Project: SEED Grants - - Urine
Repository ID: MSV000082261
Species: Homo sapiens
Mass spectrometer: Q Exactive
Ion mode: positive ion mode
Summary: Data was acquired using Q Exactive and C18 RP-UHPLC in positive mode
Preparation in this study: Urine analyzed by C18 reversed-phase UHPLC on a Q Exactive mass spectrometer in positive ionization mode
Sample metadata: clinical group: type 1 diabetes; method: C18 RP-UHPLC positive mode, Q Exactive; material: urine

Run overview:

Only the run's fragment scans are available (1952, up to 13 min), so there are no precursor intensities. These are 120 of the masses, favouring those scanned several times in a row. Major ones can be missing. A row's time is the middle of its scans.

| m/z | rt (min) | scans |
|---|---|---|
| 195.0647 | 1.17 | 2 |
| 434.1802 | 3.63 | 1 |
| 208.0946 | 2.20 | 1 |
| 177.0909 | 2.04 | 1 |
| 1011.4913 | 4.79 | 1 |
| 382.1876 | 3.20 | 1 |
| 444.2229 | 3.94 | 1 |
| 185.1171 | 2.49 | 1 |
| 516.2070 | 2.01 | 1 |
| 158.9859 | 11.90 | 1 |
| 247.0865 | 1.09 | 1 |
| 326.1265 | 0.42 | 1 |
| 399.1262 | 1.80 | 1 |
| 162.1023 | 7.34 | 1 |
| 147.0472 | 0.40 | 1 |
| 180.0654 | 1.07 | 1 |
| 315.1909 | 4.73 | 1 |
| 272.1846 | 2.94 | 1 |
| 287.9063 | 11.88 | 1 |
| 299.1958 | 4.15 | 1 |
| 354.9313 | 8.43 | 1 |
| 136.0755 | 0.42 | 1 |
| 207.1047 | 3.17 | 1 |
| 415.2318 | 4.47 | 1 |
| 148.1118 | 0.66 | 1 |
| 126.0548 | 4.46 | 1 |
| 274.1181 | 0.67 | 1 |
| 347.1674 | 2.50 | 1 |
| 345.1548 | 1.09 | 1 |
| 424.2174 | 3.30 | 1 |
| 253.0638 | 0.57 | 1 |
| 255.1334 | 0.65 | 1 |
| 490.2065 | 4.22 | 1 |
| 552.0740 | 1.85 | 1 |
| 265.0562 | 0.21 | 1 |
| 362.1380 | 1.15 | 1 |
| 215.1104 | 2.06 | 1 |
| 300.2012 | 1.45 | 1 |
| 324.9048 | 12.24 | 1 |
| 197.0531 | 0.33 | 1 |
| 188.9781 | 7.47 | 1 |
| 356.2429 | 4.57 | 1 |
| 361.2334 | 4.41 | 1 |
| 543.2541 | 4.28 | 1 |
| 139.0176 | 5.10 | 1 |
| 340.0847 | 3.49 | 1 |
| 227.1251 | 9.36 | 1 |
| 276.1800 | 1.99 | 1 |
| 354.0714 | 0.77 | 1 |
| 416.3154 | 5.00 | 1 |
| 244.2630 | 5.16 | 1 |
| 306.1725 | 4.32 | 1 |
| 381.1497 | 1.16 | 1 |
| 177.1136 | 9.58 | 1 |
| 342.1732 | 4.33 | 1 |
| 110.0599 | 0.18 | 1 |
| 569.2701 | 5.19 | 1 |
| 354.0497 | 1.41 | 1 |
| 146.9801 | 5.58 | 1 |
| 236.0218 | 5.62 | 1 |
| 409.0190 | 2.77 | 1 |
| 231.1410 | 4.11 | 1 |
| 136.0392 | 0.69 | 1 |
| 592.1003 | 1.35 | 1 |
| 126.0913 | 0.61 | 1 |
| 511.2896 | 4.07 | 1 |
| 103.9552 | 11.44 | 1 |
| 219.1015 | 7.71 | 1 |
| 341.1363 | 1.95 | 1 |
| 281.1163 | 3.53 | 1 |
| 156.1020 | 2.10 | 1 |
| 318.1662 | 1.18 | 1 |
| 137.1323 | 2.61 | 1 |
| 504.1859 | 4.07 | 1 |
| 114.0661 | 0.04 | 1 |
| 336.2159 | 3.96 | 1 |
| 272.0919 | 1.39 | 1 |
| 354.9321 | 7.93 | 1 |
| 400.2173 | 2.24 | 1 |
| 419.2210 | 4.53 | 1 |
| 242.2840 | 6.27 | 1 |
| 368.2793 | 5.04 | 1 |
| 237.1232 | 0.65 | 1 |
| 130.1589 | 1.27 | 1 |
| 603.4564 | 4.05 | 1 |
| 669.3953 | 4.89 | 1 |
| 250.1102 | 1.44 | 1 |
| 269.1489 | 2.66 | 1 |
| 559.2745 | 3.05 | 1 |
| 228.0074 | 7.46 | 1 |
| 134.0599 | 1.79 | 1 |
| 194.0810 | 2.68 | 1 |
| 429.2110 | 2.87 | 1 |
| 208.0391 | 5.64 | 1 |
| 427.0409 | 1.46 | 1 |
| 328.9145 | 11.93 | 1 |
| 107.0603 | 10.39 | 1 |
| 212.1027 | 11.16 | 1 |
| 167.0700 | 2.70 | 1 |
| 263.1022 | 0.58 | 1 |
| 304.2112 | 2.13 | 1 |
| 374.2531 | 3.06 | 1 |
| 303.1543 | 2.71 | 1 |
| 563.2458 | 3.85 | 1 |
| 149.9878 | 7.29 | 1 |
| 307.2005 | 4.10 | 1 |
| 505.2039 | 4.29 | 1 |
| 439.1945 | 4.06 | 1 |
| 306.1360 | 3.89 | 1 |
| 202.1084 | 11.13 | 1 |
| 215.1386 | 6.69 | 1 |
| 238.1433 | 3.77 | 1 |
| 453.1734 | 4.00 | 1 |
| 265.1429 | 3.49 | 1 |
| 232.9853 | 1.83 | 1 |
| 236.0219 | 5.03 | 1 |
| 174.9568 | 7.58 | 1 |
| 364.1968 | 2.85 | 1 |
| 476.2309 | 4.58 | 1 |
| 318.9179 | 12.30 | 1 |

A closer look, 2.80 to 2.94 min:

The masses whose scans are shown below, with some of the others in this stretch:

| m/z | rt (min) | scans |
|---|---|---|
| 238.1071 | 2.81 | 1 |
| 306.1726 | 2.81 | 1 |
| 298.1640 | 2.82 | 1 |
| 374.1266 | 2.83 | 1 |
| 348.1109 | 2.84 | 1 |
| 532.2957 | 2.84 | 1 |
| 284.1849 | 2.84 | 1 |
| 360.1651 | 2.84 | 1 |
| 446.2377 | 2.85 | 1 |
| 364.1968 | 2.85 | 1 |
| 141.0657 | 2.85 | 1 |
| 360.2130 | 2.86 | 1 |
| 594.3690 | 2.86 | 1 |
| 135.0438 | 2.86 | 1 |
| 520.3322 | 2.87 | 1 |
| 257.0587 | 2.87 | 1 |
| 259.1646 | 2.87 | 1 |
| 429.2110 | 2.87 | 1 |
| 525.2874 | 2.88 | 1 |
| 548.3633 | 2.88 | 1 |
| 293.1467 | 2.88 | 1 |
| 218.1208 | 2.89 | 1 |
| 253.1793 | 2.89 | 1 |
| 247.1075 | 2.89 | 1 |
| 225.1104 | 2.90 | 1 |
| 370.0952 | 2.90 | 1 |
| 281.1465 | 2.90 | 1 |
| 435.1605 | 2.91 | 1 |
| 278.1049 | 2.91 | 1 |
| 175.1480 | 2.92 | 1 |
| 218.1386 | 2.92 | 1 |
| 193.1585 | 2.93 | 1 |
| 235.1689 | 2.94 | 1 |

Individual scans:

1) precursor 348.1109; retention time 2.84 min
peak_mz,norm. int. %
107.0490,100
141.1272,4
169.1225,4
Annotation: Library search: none. Ranked ion formulas (unconfirmed): C14H22NO7S+ 0.65; C17H19ClN3O3+ 0.14. Assuming C14H22NO7S+: assigned ions: 169.1225 C10H17O2+, 141.1272 C9H17O+, 107.0490 C7H7O+.

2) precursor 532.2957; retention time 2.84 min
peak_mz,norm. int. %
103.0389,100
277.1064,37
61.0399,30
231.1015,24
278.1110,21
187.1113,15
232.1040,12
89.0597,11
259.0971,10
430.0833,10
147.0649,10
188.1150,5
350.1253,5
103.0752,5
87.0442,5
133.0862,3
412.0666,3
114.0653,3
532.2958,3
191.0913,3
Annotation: Best ion formula, uncertain: C22H46NO13+.
Annotated peaks:
87.0442: C4H7O2+
89.0597: C4H9O2+
103.0389: C4H7O3+
103.0752: C5H11O2+
147.0649: C6H11O4+
187.1113: C13H15O+
231.1015: C14H15O3+
259.0971: C15H15O4+
277.1064: C15H17O5+
532.2958: precursor
Possible structures for C22H42O13 [M+NH4]+ (probability):
COC(=O)COCCOCCOCCOCCOCCOCCOCCOCCOCC(=O)OC: 0.15
CCOC(=O)COCCOCCOCCOCCOCCOCCOCCOCCOCC(=O)O (in silico): 0.06
something else: 0.79

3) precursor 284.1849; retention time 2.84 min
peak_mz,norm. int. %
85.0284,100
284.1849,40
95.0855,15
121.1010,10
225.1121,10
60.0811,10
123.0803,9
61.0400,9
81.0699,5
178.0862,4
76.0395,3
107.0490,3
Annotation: Lipid: CAR 8:2 (C15H25NO4, [M+H]+).
Annotated peaks:
60.0811: C3H10N+
81.0699: C6H9+
85.0284: C4H5O2+
95.0855: C7H11+
121.1010: C9H13+
123.0803: C8H11O+
225.1121: C12H17O4+ (C3H9N lost)
284.1849: precursor

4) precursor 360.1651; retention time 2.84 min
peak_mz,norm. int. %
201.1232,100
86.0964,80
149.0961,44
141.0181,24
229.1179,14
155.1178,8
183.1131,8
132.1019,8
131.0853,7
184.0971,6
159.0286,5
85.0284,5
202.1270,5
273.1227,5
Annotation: Ion formula C16H26NO8+; adduct and structure open. A better scan would help confirm this.
Annotated peaks:
85.0284: C4H5O2+
131.0853: C10H11+
141.0181: C6H5O4+
149.0961: C10H13O+
159.0286: C6H7O5+
184.0971: C9H14NO3+

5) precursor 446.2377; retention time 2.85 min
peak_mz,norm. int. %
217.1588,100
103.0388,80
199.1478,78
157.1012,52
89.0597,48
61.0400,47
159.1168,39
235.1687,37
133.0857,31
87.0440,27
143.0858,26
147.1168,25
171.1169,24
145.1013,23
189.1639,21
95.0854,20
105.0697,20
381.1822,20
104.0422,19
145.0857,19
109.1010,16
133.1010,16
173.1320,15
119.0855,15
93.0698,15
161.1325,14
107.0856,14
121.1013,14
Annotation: Ion C21H36NO9+, likely [M+NH4]+ of C21H32O9; structure open.
Annotated peaks:
87.0440: C4H7O2+
89.0597: C4H9O2+
93.0698: C7H9+
95.0854: C7H11+
103.0388: C4H7O3+
105.0697: C8H9+
107.0856: C8H11+
109.1010: C8H13+
119.0855: C9H11+
121.1013: C9H13+
133.0857: C6H13O3+
133.1010: C10H13+
143.0858: C11H11+
145.0857: C7H13O3+
145.1013: C11H13+
147.1168: C11H15+
157.1012: C12H13+
159.1168: C12H15+
161.1325: C12H17+
171.1169: C13H15+
173.1320: C13H17+
189.1639: C14H21+
199.1478: C15H19+
217.1588: C15H21O+
235.1687: C15H23O2+

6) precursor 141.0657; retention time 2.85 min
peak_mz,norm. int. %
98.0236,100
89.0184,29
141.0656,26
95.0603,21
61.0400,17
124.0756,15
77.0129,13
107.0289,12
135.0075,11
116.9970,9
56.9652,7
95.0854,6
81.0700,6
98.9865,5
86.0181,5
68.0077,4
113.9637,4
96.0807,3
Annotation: Ion C6H9N2O2+, likely [M+H]+ of C6H8N2O2; structure open.
Annotated peaks:
77.0129: C4HN2+
95.0603: C5H7N2+ (CH2O2 lost)
98.0236: C4H4NO2+ (C2H5N lost)
141.0656: precursor

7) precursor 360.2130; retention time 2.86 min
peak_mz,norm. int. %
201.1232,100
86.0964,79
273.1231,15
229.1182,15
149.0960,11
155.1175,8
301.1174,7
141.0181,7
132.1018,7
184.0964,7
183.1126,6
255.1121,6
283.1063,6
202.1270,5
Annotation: Tentatively Asp-Ile-Ile, CCC(C)C(NC(=O)C(NC(=O)C(N)CC(=O)O)C(C)CC)C(=O)O or a related isomer (C16H29N3O6, [M+H]+).
Annotated peaks:
86.0964: C5H12N+
132.1018: C6H14NO2+
141.0181: C6H5O4+
149.0960: C10H13O+
155.1175: C8H15N2O+
183.1126: C9H15N2O2+
184.0964: C9H14NO3+
201.1232: C9H17N2O3+
229.1182: C10H17N2O4+

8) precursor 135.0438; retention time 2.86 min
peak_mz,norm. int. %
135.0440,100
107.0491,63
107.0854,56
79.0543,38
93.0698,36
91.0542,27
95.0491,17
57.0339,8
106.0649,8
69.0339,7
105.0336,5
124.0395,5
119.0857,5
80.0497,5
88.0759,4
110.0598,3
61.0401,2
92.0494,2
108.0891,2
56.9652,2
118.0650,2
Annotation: Ion formula C8H7O2+; adduct and structure open.
Annotated peaks:
69.0339: C4H5O+ (C4H2O lost)
79.0543: C6H7+ (C2O2 lost)
91.0542: C7H7+ (CO2 lost)
105.0336: C7H5O+ (CH2O lost)
107.0491: C7H7O+ (CO lost)
135.0440: precursor

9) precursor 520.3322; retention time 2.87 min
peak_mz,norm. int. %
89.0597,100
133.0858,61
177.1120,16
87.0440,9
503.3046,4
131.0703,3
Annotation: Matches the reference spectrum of undecaethylene glycol. Formula C22H46O12, ion [M+NH4]+, structure OCCOCCOCCOCCOCCOCCOCCOCCOCCOCCOCCO.
Annotated peaks:
87.0440: C4H7O2+
89.0597: C4H9O2+
131.0703: C6H11O3+
133.0858: C6H13O3+
177.1120: C8H17O4+
503.3046: C22H47O12+ (NH3 lost)

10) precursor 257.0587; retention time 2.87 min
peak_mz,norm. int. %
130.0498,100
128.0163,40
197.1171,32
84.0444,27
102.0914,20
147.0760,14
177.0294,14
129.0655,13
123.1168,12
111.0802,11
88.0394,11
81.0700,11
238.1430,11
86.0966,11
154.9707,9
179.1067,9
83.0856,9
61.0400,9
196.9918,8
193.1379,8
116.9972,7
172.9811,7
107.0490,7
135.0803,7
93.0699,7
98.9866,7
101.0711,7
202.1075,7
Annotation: Best ion formula, uncertain: C10H13N2O4S+. Class: Carboxylic acids and derivatives.
Annotated peaks:
81.0700: C6H9+
83.0856: C6H11+
84.0444: C4H6NO+
88.0394: C3H6NO2+
93.0699: C7H9+
101.0711: C4H9N2O+
107.0490: C7H7O+
111.0802: C7H11O+
128.0163: C5H6NOS+
129.0655: C5H9N2O2+
130.0498: C5H8NO3+
135.0803: C9H11O+
177.0294: C8H5N2O3+

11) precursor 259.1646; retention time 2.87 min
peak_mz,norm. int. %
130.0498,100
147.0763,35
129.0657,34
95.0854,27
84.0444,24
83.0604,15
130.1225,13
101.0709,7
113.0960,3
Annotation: Tentatively 4-methylhexanoylglutamine, CCC(C)CCC(=O)NC(CCC(N)=O)C(=O)O or a related isomer (C12H22N2O4, [M+H]+). Class: Carboxylic acids and derivatives.
Annotated peaks:
83.0604: C4H7N2+
84.0444: C4H6NO+
95.0854: C7H11+
101.0709: C4H9N2O+
129.0657: C5H9N2O2+
130.0498: C5H8NO3+
130.1225: C7H16NO+
147.0763: C5H11N2O3+

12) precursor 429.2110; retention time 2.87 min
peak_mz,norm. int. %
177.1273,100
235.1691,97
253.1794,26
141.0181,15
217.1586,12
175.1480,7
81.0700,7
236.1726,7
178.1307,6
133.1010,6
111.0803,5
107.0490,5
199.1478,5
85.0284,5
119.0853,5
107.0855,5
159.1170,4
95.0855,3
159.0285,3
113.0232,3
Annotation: Appears at about the same time as scan 5, and together they fit one molecule, C21H32O9, as [M+NH4]+ there and [M+H]+ here. That would make the ion C21H33O9+.
Annotated peaks:
81.0700: C6H9+
85.0284: C4H5O2+
107.0490: C7H7O+
107.0855: C8H11+
111.0803: C7H11O+
119.0853: C9H11+
133.1010: C10H13+
141.0181: C6H5O4+
159.1170: C12H15+
175.1480: C13H19+
177.1273: C12H17O+
199.1478: C15H19+
217.1586: C15H21O+
235.1691: C15H23O2+
253.1794: C15H25O3+

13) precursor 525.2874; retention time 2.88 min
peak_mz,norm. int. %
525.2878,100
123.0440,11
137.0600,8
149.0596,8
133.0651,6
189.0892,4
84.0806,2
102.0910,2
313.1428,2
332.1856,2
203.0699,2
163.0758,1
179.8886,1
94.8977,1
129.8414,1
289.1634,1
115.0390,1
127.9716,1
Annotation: Elutes with scan 9, and the two masses fit one molecule, C22H46O12, as [M+NH4]+ there and [M+Na]+ here. Without that clue: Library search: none. Formula: undetermined. Small ions: 137.0600 C8H9O2+, 123.0440 C7H7O2+, 115.0390 C5H7O3+, 84.0806 C5H10N+. Often a marker: 84.0806 (lysine or pipecolate immonium); isomers are possible.

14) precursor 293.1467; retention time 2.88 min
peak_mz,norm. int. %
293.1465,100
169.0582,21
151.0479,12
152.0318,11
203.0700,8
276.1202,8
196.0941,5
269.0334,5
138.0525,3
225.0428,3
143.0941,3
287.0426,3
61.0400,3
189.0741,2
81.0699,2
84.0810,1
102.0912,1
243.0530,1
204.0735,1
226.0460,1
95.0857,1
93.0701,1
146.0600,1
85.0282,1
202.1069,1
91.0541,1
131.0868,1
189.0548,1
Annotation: Ion C13H22N2NaO4+, likely [M+Na]+ of C13H22N2O4; structure open. Class: Carboxylic acids and derivatives.
Annotated peaks:
81.0699: C6H9+
84.0810: C5H10N+
85.0282: C4H5O2+
91.0541: C7H7+
93.0701: C7H9+
95.0857: C7H11+
102.0912: C5H12NO+
138.0525: C5H9NNaO2+
146.0600: C9H8NO+
151.0479: C5H8N2NaO2+
152.0318: C5H7NNaO3+
169.0582: C5H10N2NaO3+
196.0941: C8H15NNaO3+ (C5H7NO lost)
202.1069: C9H16NO4+ (C4H6NNa lost)
276.1202: C13H19NNaO4+ (NH3 lost)
293.1465: precursor

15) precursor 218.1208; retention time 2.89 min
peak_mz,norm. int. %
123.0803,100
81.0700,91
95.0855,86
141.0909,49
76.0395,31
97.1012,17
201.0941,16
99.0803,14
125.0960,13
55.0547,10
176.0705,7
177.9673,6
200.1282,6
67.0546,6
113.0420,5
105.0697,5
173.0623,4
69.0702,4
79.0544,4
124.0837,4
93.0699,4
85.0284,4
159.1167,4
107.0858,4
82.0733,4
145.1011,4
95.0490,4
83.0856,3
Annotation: Best ion formula, uncertain: C10H20NO2S+.
Annotated peaks:
55.0547: C4H7+
67.0546: C5H7+
69.0702: C5H9+
76.0395: C2H6NO2+
79.0544: C6H7+
81.0700: C6H9+
85.0284: C4H5O2+
93.0699: C7H9+
95.0855: C7H11+
97.1012: C7H13+
99.0803: C6H11O+
105.0697: C8H9+
113.0420: C6H9S+
123.0803: C8H11O+
125.0960: C8H13O+ (C2H7NOS lost)
141.0909: C8H13O2+ (C2H7NS lost)
173.0623: C8H13O2S+ (C2H7N lost)
201.0941: C10H17O2S+ (NH3 lost)

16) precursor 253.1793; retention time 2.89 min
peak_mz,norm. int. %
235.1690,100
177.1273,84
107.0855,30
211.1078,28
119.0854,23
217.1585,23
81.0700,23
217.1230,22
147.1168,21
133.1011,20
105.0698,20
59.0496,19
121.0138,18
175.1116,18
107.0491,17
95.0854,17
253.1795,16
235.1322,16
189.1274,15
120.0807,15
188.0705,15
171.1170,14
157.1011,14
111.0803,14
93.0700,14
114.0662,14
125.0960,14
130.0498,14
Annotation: The ion is best explained as C15H25O3+.
Annotated peaks:
59.0496: C3H7O+
81.0700: C6H9+
93.0700: C7H9+
95.0854: C7H11+
105.0698: C8H9+
107.0491: C7H7O+
107.0855: C8H11+
111.0803: C7H11O+
119.0854: C9H11+
125.0960: C8H13O+
133.1011: C10H13+
147.1168: C11H15+
157.1011: C12H13+
171.1170: C13H15+
175.1116: C12H15O+
177.1273: C12H17O+ (C3H8O2 lost)
189.1274: C13H17O+
217.1585: C15H21O+ (2 H2O lost)
235.1690: C15H23O2+ (H2O lost)
253.1795: precursor

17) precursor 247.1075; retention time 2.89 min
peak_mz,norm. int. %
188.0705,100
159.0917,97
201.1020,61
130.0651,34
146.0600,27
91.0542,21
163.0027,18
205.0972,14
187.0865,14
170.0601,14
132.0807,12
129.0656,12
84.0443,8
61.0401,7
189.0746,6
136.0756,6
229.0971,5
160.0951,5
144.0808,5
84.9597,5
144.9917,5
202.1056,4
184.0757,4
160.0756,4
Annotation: Neutral formula C13H14N2O3 ([M+H]+); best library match N-Acetyltryptophan, SMILES CC(=O)NC(Cc1c[nH]c2ccccc12)C(=O)O.
Annotated peaks:
130.0651: C9H8N+ indolylmethyl (quinolinium)
132.0807: C9H10N+
144.0808: C10H10N+
146.0600: C9H8NO+
159.0917: C10H11N2+ tryptophan immonium
160.0756: C10H10NO+ (C3H5NO2 lost)
170.0601: C11H8NO+ (C2H7NO2 lost)
184.0757: C12H10NO+ (CH5NO2 lost)
187.0865: C11H11N2O+ (C2H4O2 lost)
188.0705: C11H10NO2+ (C2H5NO lost)
201.1020: C12H13N2O+ (CH2O2 lost)
205.0972: C11H13N2O2+ (C2H2O lost)
229.0971: C13H13N2O2+ (H2O lost)

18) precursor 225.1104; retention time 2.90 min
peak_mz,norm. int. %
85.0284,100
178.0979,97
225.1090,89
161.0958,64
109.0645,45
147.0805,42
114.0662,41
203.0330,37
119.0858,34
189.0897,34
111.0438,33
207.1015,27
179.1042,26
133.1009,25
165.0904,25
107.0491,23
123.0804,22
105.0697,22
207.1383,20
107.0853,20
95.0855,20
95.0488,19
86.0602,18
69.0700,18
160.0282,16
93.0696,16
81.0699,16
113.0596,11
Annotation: Best ion formula, uncertain: C10H18NaO4+. Another ion of the same compound would help confirm this.
Annotated peaks:
69.0700: C5H9+
81.0699: C6H9+
85.0284: C4H5O2+
93.0696: C7H9+
95.0488: C6H7O+
95.0855: C7H11+
105.0697: C8H9+
107.0491: C7H7O+
107.0853: C8H11+
109.0645: C7H9O+
111.0438: C6H7O2+
113.0596: C6H9O2+
119.0858: C9H11+
123.0804: C8H11O+
133.1009: C10H13+
147.0805: C10H11O+
165.0904: C10H13O2+
225.1090: precursor

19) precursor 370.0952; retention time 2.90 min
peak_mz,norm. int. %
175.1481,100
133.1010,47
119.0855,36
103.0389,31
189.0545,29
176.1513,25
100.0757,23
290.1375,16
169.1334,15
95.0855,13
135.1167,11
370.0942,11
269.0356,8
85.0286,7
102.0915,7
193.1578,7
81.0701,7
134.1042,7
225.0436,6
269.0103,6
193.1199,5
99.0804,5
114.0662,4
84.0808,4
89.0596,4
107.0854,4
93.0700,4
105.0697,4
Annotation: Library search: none. Ranked ion formulas (unconfirmed): C16H20NO7S+ 0.42. Small ions: 169.1334 C9H17N2O+, 135.1167 C10H15+, 133.1010 C10H13+, 119.0855 C9H11+, 103.0389 C4H7O3+, 102.0915 C5H12NO+, 100.0757 C5H10NO+, 95.0855 C7H11+, 85.0286 C4H5O2+, 81.0701 C6H9+.

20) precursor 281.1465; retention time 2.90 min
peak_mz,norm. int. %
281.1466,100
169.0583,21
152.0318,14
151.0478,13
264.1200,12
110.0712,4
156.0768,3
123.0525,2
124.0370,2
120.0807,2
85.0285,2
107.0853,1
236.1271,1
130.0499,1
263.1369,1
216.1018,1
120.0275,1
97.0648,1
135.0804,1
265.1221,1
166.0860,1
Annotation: Appears at about the same time as scan 11, and the two masses fit one molecule, C12H22N2O4, as [M+H]+ there and [M+Na]+ here. Likely Gln-C7:0, CCCCCCC(=O)NC(CCC(N)=O)C(=O)O or a close isomer (C12H22N2O4, [M+Na]+). Class: Carboxylic acids and derivatives.
Annotated peaks:
85.0285: C4H5O2+
97.0648: C6H9O+
107.0853: C8H11+
120.0807: C8H10N+
123.0525: C4H8N2NaO+
124.0370: C4H7NNaO2+
130.0499: C5H8NO3+
135.0804: C9H11O+
151.0478: C5H8N2NaO2+
152.0318: C5H7NNaO3+
169.0583: C5H10N2NaO3+
263.1369: C12H20N2NaO3+ (H2O lost)
264.1200: C12H19NNaO4+ (NH3 lost)
281.1466: precursor

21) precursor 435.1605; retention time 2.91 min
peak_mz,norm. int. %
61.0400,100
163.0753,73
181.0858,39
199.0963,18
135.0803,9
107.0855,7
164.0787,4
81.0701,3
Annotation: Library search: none. Ranked ion formulas (unconfirmed): C17H27N2O11+ 0.83. Top candidate: [M+H]+ of C17H26N2O11. Assuming C17H27N2O11+: assigned product ions: 199.0963 C10H15O4+, 181.0858 C10H13O3+, 163.0753 C10H11O2+, 135.0803 C9H11O+, 107.0855 C8H11+.

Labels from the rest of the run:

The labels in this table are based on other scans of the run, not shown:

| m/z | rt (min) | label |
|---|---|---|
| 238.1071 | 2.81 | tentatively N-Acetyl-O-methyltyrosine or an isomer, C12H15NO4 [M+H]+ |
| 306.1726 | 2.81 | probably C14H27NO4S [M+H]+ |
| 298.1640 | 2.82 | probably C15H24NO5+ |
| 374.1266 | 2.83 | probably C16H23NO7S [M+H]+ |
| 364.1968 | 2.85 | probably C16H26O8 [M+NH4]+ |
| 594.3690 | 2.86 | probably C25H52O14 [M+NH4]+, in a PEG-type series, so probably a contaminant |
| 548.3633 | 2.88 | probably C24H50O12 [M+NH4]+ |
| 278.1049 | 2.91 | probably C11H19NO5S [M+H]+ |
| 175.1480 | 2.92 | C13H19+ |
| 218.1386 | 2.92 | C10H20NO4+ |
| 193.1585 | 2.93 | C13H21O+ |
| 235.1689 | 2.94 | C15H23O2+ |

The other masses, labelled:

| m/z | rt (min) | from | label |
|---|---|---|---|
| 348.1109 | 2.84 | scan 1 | unknown |
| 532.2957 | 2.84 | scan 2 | tentatively C22H46NO13+ |
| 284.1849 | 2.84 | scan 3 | CAR 8:2, C15H25NO4 [M+H]+ |
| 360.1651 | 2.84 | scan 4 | probably C16H26NO8+ |
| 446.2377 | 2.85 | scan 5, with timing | probably [M+NH4]+ of the molecule that gives 429.2110 (C21H32O9) |
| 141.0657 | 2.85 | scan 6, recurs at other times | probably C6H8N2O2 [M+H]+ (perhaps background, or a peak's tail) |
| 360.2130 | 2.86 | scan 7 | tentatively Asp-Ile-Ile or an isomer, C16H29N3O6 [M+H]+ |
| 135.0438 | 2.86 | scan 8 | C8H7O2+ |
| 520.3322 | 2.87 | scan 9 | putatively undecaethylene glycol, C22H46O12 [M+NH4]+, usually a lab contaminant |
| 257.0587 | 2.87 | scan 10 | tentatively C10H13N2O4S+ |
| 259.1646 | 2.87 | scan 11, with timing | tentatively 4-methylhexanoylglutamine or an isomer, C12H22N2O4 [M+H]+, though it may just be [M+H]+ of the molecule that gives 281.1465 (likely Gln-C7:0 or an isomer) |
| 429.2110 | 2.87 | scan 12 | probably C21H32O9 [M+H]+ |
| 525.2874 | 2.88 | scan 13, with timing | probably [M+Na]+ of the molecule that gives 520.3322 (putatively undecaethylene glycol), usually a lab contaminant |
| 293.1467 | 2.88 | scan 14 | probably C13H22N2O4 [M+Na]+ |
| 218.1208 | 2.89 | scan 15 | tentatively C10H20NO2S+ |
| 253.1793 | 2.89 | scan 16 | C15H25O3+ |
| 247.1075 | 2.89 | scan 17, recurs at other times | putatively N-Acetyltryptophan, C13H14N2O3 [M+H]+ (perhaps background, or a peak's tail) |
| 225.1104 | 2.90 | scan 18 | tentatively C10H18NaO4+ |
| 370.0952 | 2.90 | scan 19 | unknown |
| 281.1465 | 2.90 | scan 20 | likely Gln-C7:0 or an isomer, C12H22N2O4 [M+Na]+ |
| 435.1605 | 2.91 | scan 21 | unknown |

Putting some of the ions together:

- At 2.87 min, 2 masses probably come from one molecule, putatively undecaethylene glycol (C22H46O12), usually a lab contaminant: 520.3322 [M+NH4]+ and 525.2874 [M+Na]+.
- At 2.87 min, 2 masses probably come from one molecule, C21H32O9: 429.2110 [M+H]+ and 446.2377 [M+NH4]+.